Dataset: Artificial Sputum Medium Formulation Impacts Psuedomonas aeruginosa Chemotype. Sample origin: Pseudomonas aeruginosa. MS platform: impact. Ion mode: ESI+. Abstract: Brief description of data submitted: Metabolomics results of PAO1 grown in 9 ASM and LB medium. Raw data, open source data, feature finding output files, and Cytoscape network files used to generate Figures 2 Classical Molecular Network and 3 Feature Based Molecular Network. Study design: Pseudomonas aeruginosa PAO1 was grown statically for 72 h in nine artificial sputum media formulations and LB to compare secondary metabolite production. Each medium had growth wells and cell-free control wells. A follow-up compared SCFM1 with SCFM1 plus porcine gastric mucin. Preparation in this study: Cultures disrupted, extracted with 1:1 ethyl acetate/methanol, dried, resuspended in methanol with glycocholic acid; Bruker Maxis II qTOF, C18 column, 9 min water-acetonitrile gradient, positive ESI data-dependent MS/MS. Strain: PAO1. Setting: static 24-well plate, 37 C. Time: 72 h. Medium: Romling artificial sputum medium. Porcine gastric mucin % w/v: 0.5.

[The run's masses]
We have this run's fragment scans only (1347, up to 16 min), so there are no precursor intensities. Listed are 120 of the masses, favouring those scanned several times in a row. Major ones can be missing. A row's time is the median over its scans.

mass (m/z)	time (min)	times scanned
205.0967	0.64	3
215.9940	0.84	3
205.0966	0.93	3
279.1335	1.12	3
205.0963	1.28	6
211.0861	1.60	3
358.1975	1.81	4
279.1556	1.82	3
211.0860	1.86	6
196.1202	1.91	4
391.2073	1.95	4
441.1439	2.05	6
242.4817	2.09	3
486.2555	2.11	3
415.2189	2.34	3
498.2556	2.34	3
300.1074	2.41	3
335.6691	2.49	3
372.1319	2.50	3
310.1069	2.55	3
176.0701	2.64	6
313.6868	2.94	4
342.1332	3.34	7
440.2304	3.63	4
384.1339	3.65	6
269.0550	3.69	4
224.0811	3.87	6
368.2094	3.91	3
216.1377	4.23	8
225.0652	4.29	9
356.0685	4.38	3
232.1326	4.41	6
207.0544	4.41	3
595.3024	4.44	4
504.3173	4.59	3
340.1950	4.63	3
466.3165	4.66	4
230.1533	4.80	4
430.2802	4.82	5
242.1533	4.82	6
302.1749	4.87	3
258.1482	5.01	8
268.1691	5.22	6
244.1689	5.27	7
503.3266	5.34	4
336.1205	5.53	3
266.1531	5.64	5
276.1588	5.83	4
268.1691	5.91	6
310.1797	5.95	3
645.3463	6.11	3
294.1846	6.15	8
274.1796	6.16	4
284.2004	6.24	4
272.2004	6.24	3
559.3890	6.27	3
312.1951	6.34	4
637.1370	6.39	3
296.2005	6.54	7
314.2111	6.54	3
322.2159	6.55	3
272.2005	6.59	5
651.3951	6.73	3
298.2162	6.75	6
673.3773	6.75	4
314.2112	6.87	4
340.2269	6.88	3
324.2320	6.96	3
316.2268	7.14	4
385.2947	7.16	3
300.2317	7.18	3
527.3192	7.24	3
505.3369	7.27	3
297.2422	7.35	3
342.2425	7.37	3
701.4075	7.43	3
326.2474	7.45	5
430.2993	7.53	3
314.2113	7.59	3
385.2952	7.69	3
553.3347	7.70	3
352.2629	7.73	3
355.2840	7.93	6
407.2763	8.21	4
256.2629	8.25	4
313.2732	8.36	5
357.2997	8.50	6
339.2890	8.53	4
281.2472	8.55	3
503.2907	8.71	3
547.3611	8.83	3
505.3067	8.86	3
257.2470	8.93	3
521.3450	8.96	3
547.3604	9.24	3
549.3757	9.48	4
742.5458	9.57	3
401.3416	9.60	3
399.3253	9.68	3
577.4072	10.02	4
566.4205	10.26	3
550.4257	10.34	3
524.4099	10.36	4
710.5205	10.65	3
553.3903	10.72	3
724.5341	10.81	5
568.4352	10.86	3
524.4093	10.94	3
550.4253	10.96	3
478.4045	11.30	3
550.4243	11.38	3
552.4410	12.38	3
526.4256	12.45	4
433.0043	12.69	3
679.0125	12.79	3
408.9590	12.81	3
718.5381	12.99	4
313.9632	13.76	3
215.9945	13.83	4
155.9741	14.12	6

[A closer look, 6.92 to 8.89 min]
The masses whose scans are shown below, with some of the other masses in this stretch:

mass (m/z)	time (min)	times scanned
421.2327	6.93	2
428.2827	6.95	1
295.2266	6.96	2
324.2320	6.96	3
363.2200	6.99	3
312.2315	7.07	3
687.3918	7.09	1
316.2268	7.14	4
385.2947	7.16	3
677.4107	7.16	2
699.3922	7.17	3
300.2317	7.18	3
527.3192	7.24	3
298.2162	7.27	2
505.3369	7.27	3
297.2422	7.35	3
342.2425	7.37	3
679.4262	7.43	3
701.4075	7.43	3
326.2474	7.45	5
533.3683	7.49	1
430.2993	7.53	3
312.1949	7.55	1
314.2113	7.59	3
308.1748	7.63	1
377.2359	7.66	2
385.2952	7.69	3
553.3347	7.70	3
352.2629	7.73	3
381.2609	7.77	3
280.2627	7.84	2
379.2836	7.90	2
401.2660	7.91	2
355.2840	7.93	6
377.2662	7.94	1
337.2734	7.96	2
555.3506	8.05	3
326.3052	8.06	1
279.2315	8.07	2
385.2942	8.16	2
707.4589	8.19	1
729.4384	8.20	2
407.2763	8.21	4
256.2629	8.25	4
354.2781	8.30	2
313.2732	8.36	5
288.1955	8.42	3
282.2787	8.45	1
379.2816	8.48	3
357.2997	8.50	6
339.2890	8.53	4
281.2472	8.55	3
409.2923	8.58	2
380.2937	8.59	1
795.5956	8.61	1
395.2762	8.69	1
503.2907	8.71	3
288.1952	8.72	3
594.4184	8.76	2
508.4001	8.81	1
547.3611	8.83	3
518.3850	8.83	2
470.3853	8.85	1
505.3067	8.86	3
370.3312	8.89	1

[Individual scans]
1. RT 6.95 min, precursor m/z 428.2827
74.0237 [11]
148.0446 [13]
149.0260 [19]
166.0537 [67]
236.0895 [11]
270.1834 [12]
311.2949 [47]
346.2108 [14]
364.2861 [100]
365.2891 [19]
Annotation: Ion formula C23H42NO4S+; adduct and structure open. Likely class: Carboxylic acids and derivatives.
Assigned peaks: 74.0237 C2H4NO2+; 166.0537 C5H12NO3S+; 311.2949 C20H39O2+

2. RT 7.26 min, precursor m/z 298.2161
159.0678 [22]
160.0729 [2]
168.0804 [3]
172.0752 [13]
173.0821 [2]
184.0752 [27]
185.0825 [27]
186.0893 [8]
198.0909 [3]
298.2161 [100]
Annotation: Best formula C20H27NO as [M+H]+; not identified further.
Assigned peaks: 159.0678 C10H9NO+•; 168.0804 C12H10N+; 172.0752 C11H10NO+; 184.0752 C12H10NO+; 185.0825 C12H11NO+•; 198.0909 C13H12NO+; 298.2161 C20H28NO+ (precursor)

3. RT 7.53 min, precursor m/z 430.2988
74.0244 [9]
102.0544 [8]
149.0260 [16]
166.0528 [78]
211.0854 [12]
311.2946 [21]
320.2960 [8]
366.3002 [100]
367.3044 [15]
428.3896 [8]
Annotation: C23H44NO4S+; most likely C23H43NO4S as [M+H]+. No structure assigned.
Assigned peaks: 74.0244 C2H4NO2+; 102.0544 C4H8NO2+; 166.0528 C5H12NO3S+; 311.2946 C20H39O2+; 320.2960 C21H38NO+; 366.3002 C22H40NO3+ (CH4OS lost)

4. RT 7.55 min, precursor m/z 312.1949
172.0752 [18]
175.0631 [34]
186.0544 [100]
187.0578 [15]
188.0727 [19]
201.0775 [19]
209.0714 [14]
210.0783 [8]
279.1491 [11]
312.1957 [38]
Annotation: Tentative composition C20H26NO2+.
Possible structures for C20H25NO2 [M+H]+ (probability): CJ-13, CC(C)=CCCC(C)=CC(O)c1cc(=O)c2ccccc2n1C (16%); CC(C)=CCCC(C)=CCc1c(O)c2ccccc2n(C)c1=O (16%); none of these (68%)
Assigned peaks: 172.0752 C11H10NO+; 175.0631 C10H9NO2+•; 186.0544 C11H8NO2+; 201.0775 C12H11NO2+•; 312.1957 C20H26NO2+ (precursor)

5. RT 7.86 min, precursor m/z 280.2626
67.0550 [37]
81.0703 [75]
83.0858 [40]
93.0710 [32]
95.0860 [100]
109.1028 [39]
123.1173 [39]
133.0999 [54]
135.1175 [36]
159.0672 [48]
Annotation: Tentatively the lipid FA 18:2 amide (C18H33NO, [M+H]+).

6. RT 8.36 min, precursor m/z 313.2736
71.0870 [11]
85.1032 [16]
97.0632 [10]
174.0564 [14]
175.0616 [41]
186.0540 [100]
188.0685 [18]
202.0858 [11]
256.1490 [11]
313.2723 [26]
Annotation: Tentative composition C19H37O3+. This scan alone may not settle the call. Much of the strong signal is not assigned to this ion.

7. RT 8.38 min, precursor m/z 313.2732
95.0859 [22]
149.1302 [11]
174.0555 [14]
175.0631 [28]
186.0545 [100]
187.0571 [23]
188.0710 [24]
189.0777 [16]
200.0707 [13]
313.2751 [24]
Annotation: Tentative composition C19H37O3+. Much of the strong signal is not assigned to this ion.

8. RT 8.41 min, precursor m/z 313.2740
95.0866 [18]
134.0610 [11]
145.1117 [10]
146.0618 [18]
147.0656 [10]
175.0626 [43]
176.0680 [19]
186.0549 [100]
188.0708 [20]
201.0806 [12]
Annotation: Tentative composition C19H37O3+. This scan alone may not settle the call. Much of the strong signal is not assigned to this ion.

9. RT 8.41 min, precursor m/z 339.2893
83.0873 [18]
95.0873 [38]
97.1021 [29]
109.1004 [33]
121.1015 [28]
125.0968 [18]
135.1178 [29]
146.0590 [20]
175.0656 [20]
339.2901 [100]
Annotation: Ion formula C21H39O3+; adduct and structure open.

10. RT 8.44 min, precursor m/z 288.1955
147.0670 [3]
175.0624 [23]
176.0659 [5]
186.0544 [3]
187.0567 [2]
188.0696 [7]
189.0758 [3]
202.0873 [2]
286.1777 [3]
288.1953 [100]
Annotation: Ion formula C18H26NO2+; adduct and structure open. This scan alone may not settle the call.
Assigned peaks: 147.0670 C9H9NO+•; 175.0624 C10H9NO2+•; 188.0696 C11H10NO2+; 202.0873 C12H12NO2+ (C6H14 lost); 288.1953 C18H26NO2+ (precursor)

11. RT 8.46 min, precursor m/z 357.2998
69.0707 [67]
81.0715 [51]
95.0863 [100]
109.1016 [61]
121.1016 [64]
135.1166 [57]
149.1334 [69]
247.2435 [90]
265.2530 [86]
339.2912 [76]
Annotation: C21H40O4, seen as [M+H]+: MG 18:1.
Assigned peaks: 95.0863 C7H11+; 109.1016 C8H13+; 121.1016 C9H13+; 135.1166 C10H15+; 149.1334 C11H17+; 265.2530 C18H33O+ (C3H8O3 lost); 339.2912 C21H39O3+ (H2O lost)

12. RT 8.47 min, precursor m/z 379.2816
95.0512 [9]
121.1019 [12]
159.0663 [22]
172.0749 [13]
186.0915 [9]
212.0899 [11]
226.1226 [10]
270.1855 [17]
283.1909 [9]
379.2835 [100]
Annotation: Comes out with scan 11, and the two masses fit one molecule, C21H40O4, as [M+H]+ there and [M+Na]+ here. So this ion is probably C21H40NaO4+.

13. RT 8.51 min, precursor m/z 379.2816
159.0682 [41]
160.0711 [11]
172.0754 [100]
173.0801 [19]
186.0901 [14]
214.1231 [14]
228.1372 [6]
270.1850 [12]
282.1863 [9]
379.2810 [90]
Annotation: Elutes with scan 11, and the two masses fit one molecule, C21H40O4, as [M+H]+ there and [M+Na]+ here. The ion is then C21H40NaO4+.

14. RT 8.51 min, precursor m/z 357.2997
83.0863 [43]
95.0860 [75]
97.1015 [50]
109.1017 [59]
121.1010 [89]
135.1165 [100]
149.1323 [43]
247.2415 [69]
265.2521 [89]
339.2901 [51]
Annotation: MG 18:1, C21H40O4, [M+H]+ (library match). The chain is known only by its carbons and double bonds.
Assigned peaks: 83.0863 C6H11+; 95.0860 C7H11+; 97.1015 C7H13+; 109.1017 C8H13+; 121.1010 C9H13+; 135.1165 C10H15+; 149.1323 C11H17+; 247.2415 C18H31+; 265.2521 C18H33O+ (C3H8O3 lost); 339.2901 C21H39O3+ (H2O lost)

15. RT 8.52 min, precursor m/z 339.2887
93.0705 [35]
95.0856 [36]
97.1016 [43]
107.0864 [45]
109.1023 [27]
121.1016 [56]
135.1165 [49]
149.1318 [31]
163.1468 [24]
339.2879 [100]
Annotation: Comes out with scan 11, and the two masses fit one molecule, C21H40O4, as [M+H]+ there and [M+H-H2O]+ here. The ion is then C21H39O3+.
Assigned peaks: 93.0705 C7H9+; 95.0856 C7H11+; 97.1016 C7H13+; 107.0864 C8H11+; 121.1016 C9H13+; 135.1165 C10H15+; 149.1318 C11H17+; 339.2879 C21H39O3+ (precursor)

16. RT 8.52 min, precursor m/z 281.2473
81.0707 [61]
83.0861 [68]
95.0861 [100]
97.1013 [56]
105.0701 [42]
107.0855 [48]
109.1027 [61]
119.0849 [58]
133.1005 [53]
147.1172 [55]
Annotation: Ion formula C18H33O2+; adduct and structure open. Likely class: Fatty Acyls.
Assigned peaks: 81.0707 C6H9+; 83.0861 C6H11+; 95.0861 C7H11+; 97.1013 C7H13+; 105.0701 C8H9+; 107.0855 C8H11+; 119.0849 C9H11+; 133.1005 C10H13+; 147.1172 C11H15+

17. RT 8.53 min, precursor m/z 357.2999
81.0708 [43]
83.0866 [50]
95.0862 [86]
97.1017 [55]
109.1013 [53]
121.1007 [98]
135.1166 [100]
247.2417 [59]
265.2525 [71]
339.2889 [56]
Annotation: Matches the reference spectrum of MG 18:1: C21H40O4, ion [M+H]+.
Assigned peaks: 81.0708 C6H9+; 95.0862 C7H11+; 97.1017 C7H13+; 109.1013 C8H13+; 121.1007 C9H13+; 135.1166 C10H15+; 247.2417 C18H31+; 265.2525 C18H33O+ (C3H8O3 lost); 339.2889 C21H39O3+ (H2O lost)

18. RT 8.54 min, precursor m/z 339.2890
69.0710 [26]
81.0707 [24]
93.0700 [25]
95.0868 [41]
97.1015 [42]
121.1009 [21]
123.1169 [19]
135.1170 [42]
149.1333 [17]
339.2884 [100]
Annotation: Comes out with scan 11, and the two masses fit one molecule, C21H40O4, as [M+H]+ there and [M+H-H2O]+ here. The ion is then C21H39O3+.
Assigned peaks: 81.0707 C6H9+; 93.0700 C7H9+; 97.1015 C7H13+; 121.1009 C9H13+; 123.1169 C9H15+; 135.1170 C10H15+; 149.1333 C11H17+; 339.2884 C21H39O3+ (precursor)

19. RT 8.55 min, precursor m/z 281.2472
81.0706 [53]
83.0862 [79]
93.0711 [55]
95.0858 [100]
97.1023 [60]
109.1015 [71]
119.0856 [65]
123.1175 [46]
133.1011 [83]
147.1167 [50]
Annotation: Ion formula C18H33O2+; adduct and structure open.
Assigned peaks: 81.0706 C6H9+; 83.0862 C6H11+; 95.0858 C7H11+; 109.1015 C8H13+; 119.0856 C9H11+; 123.1175 C9H15+; 133.1011 C10H13+; 147.1167 C11H15+

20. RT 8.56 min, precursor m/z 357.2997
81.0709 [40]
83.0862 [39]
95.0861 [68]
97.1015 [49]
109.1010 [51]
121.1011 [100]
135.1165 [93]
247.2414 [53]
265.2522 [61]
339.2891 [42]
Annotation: Lipid MG 18:1 (C21H40O4, [M+H]+), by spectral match.
Assigned peaks: 83.0862 C6H11+; 95.0861 C7H11+; 97.1015 C7H13+; 109.1010 C8H13+; 121.1011 C9H13+; 135.1165 C10H15+; 247.2414 C18H31+; 265.2522 C18H33O+ (C3H8O3 lost); 339.2891 C21H39O3+ (H2O lost)

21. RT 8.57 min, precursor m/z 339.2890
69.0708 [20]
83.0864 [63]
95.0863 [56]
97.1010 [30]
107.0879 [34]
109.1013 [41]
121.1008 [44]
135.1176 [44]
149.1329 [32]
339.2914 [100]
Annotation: Comes out with scan 11, and together they fit one molecule, C21H40O4, as [M+H]+ there and [M+H-H2O]+ here. That would make the ion C21H39O3+.
Assigned peaks: 69.0708 C5H9+; 83.0864 C6H11+; 95.0863 C7H11+; 97.1010 C7H13+; 109.1013 C8H13+; 121.1008 C9H13+; 135.1176 C10H15+; 149.1329 C11H17+; 339.2914 C21H39O3+ (precursor)

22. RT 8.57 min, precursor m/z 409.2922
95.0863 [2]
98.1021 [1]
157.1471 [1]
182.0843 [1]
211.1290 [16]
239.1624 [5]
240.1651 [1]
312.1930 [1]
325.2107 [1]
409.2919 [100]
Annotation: Tentative composition C22H42NaO5+. This scan alone may not settle the call.

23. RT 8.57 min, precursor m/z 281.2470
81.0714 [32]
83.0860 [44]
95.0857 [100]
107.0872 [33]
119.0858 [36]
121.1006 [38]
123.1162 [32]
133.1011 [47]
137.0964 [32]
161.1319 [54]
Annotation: Ion formula C18H33O2+; adduct and structure open.
Assigned peaks: 83.0860 C6H11+; 95.0857 C7H11+; 119.0858 C9H11+; 121.1006 C9H13+; 123.1162 C9H15+; 133.1011 C10H13+; 137.0964 C9H13O+

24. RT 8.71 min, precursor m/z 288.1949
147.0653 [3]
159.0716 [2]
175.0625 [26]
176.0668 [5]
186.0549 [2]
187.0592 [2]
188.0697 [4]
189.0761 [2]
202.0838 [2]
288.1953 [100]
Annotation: Tentative composition C18H26NO2+. This scan alone may not settle the call.
Assigned peaks: 175.0625 C10H9NO2+•; 188.0697 C11H10NO2+; 288.1953 C18H26NO2+ (precursor)

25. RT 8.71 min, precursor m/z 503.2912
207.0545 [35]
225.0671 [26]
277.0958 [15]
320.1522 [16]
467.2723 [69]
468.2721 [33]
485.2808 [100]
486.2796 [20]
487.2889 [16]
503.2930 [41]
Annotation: Neutral losses: H2O to 485.2808, 2 H2O to 467.2723.

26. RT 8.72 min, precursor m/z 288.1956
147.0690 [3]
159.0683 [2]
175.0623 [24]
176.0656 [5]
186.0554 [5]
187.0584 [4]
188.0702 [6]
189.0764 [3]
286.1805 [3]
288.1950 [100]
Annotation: Ion formula C18H26NO2+; adduct and structure open. This scan alone may not settle the call.
Assigned peaks: 175.0623 C10H9NO2+•; 188.0702 C11H10NO2+; 288.1950 C18H26NO2+ (precursor)

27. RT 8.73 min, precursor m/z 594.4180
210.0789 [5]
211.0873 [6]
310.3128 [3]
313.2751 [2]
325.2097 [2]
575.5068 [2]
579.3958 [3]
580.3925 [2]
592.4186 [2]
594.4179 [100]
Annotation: Not annotated.

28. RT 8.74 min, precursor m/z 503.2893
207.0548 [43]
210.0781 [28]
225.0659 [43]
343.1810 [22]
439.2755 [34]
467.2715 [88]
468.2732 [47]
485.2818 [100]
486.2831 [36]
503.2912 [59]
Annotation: Neutral losses: H2O to 485.2818, 2 H2O to 467.2715, CH2O2 + H2O to 439.2755.

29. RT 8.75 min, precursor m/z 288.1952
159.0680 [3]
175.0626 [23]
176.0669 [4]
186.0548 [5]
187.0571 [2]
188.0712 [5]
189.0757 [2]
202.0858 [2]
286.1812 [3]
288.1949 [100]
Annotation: Ion formula C18H26NO2+; adduct and structure open.
Assigned peaks: 159.0680 C10H9NO+•; 175.0626 C10H9NO2+•; 188.0712 C11H10NO2+; 202.0858 C12H12NO2+ (C6H14 lost); 288.1949 C18H26NO2+ (precursor)

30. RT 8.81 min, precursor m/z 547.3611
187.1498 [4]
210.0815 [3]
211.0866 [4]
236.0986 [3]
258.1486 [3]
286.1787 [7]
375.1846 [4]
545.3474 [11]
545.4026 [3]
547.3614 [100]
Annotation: Tentative composition C30H52NaO7+. Another ion of the same compound would help confirm this.

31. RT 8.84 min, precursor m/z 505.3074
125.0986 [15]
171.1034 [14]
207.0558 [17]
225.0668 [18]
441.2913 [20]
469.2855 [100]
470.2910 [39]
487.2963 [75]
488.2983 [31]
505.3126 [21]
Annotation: Neutral losses: H2O to 487.2963, CH2O2 + H2O to 441.2913.

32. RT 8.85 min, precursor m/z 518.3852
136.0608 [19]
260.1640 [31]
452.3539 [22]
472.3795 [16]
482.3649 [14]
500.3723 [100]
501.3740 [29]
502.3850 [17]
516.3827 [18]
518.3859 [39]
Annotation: Tentative composition C31H52NO5+. This scan alone may not settle the call.
Assigned peaks: 136.0608 C4H10NO4+; 260.1640 C16H22NO2+; 452.3539 C30H46NO2+; 472.3795 C30H50NO3+ (CH2O2 lost); 482.3649 C31H48NO3+ (2 H2O lost); 500.3723 C31H50NO4+ (H2O lost)

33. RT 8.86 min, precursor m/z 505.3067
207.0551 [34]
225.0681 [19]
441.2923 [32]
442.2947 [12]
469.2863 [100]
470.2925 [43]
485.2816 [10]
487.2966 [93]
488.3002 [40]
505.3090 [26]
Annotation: Neutral losses: H2O to 487.2966, 2 H2O to 469.2863, CH2O2 + H2O to 441.2923.

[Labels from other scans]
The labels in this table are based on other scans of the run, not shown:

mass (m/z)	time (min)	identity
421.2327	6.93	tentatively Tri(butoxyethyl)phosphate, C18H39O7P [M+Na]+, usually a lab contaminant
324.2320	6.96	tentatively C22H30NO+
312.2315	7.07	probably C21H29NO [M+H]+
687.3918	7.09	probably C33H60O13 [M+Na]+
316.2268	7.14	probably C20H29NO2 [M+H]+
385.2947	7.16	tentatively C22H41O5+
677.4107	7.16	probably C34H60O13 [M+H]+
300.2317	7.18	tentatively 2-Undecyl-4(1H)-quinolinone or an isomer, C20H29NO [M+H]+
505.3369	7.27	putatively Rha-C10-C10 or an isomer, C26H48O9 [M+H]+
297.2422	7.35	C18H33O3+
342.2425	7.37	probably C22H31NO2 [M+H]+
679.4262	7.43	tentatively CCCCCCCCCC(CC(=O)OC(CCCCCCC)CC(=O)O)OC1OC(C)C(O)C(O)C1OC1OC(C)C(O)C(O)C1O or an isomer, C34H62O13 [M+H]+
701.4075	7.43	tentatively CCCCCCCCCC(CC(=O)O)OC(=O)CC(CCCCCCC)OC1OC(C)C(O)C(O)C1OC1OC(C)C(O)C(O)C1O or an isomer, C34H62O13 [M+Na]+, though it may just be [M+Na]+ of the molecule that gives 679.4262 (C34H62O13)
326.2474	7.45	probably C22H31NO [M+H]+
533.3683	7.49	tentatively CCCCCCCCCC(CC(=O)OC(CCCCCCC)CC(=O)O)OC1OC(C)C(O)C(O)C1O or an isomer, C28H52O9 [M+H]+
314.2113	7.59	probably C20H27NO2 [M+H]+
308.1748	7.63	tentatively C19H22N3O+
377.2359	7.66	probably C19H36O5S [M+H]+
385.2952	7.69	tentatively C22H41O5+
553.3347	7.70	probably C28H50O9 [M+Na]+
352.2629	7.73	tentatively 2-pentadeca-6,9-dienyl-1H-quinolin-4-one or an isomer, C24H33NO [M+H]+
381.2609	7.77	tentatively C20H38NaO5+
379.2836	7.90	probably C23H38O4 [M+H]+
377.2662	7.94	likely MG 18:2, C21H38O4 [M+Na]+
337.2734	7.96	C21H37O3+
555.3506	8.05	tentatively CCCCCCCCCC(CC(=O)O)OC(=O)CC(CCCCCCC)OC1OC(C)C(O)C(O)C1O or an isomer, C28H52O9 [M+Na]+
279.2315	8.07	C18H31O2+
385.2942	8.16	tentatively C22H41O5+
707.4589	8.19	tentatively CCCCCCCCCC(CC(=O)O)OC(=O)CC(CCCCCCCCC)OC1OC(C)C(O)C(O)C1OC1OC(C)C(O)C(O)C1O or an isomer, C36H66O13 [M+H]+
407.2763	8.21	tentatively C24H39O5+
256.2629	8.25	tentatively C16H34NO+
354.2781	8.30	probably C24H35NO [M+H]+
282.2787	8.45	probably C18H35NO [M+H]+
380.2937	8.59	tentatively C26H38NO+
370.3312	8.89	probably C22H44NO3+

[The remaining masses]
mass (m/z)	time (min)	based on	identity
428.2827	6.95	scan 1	C23H42NO4S+
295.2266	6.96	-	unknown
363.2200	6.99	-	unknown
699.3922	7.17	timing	probably [M+Na]+ of the molecule that gives 677.4107 (C34H60O13)
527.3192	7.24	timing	probably [M+Na]+ of the molecule that gives 505.3369 (putatively Rha-C10-C10 or an isomer)
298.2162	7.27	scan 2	probably C20H27NO [M+H]+
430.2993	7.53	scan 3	probably C23H43NO4S [M+H]+
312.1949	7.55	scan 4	tentatively C20H26NO2+
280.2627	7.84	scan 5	tentatively FA 18:2 amide, C18H33NO [M+H]+, usually a lab contaminant
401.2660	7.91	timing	probably [M+Na]+ of the molecule that gives 379.2836 (C23H38O4)
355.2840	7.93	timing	probably [M+H]+ of the molecule that gives 377.2662 (likely MG 18:2)
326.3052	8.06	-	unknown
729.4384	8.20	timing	probably [M+Na]+ of the molecule that gives 707.4589 (C36H66O13)
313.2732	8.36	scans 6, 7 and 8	tentatively C19H37O3+ (the spectrum may be mixed)
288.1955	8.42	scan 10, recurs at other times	probably C18H26NO2+ (perhaps background, or a peak's tail)
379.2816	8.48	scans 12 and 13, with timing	probably [M+Na]+ of the molecule that gives 357.2997 (putatively MG 18:1)
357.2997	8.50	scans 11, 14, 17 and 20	putatively MG 18:1, C21H40O4 [M+H]+
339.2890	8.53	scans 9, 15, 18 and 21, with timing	probably [M+H-H2O]+ of the molecule that gives 357.2997 (putatively MG 18:1)
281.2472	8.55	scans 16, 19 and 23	C18H33O2+
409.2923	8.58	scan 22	tentatively C22H42NaO5+
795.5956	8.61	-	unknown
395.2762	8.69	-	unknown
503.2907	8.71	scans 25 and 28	unknown
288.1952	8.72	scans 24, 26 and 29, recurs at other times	tentatively C18H26NO2+ (perhaps background, or a peak's tail)
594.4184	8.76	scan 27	unknown
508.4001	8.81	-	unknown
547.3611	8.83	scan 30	tentatively C30H52NaO7+
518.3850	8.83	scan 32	tentatively C31H52NO5+
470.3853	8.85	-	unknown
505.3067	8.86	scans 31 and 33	unknown

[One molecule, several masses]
- At 7.16 min, 2 masses probably come from one molecule, C34H60O13: 677.4107 [M+H]+ and 699.3922 [M+Na]+.
- At 7.27 min, 2 masses probably come from one molecule, putatively Rha-C10-C10 or an isomer (C26H48O9): 505.3369 [M+H]+ and 527.3192 [M+Na]+.
- At 7.90 min, 2 masses probably come from one molecule, C23H38O4: 379.2836 [M+H]+ and 401.2660 [M+Na]+.
- At 7.94 min, 2 masses probably come from one molecule, likely MG 18:2 (C21H38O4): 377.2662 [M+Na]+ and 355.2840 [M+H]+.
- At 8.19 min, 2 masses probably come from one molecule, tentatively CCCCCCCCCC(CC(=O)O)OC(=O)CC(CCCCCCCCC)OC1OC(C)C(O)C(O)C1OC1OC(C)C(O)C(O)C1O or an isomer (C36H66O13): 707.4589 [M+H]+ and 729.4384 [M+Na]+.
- At 8.50 min, 3 masses probably come from one molecule, putatively MG 18:1 (C21H40O4): 357.2997 [M+H]+, 379.2816 [M+Na]+ and 339.2890 [M+H-H2O]+.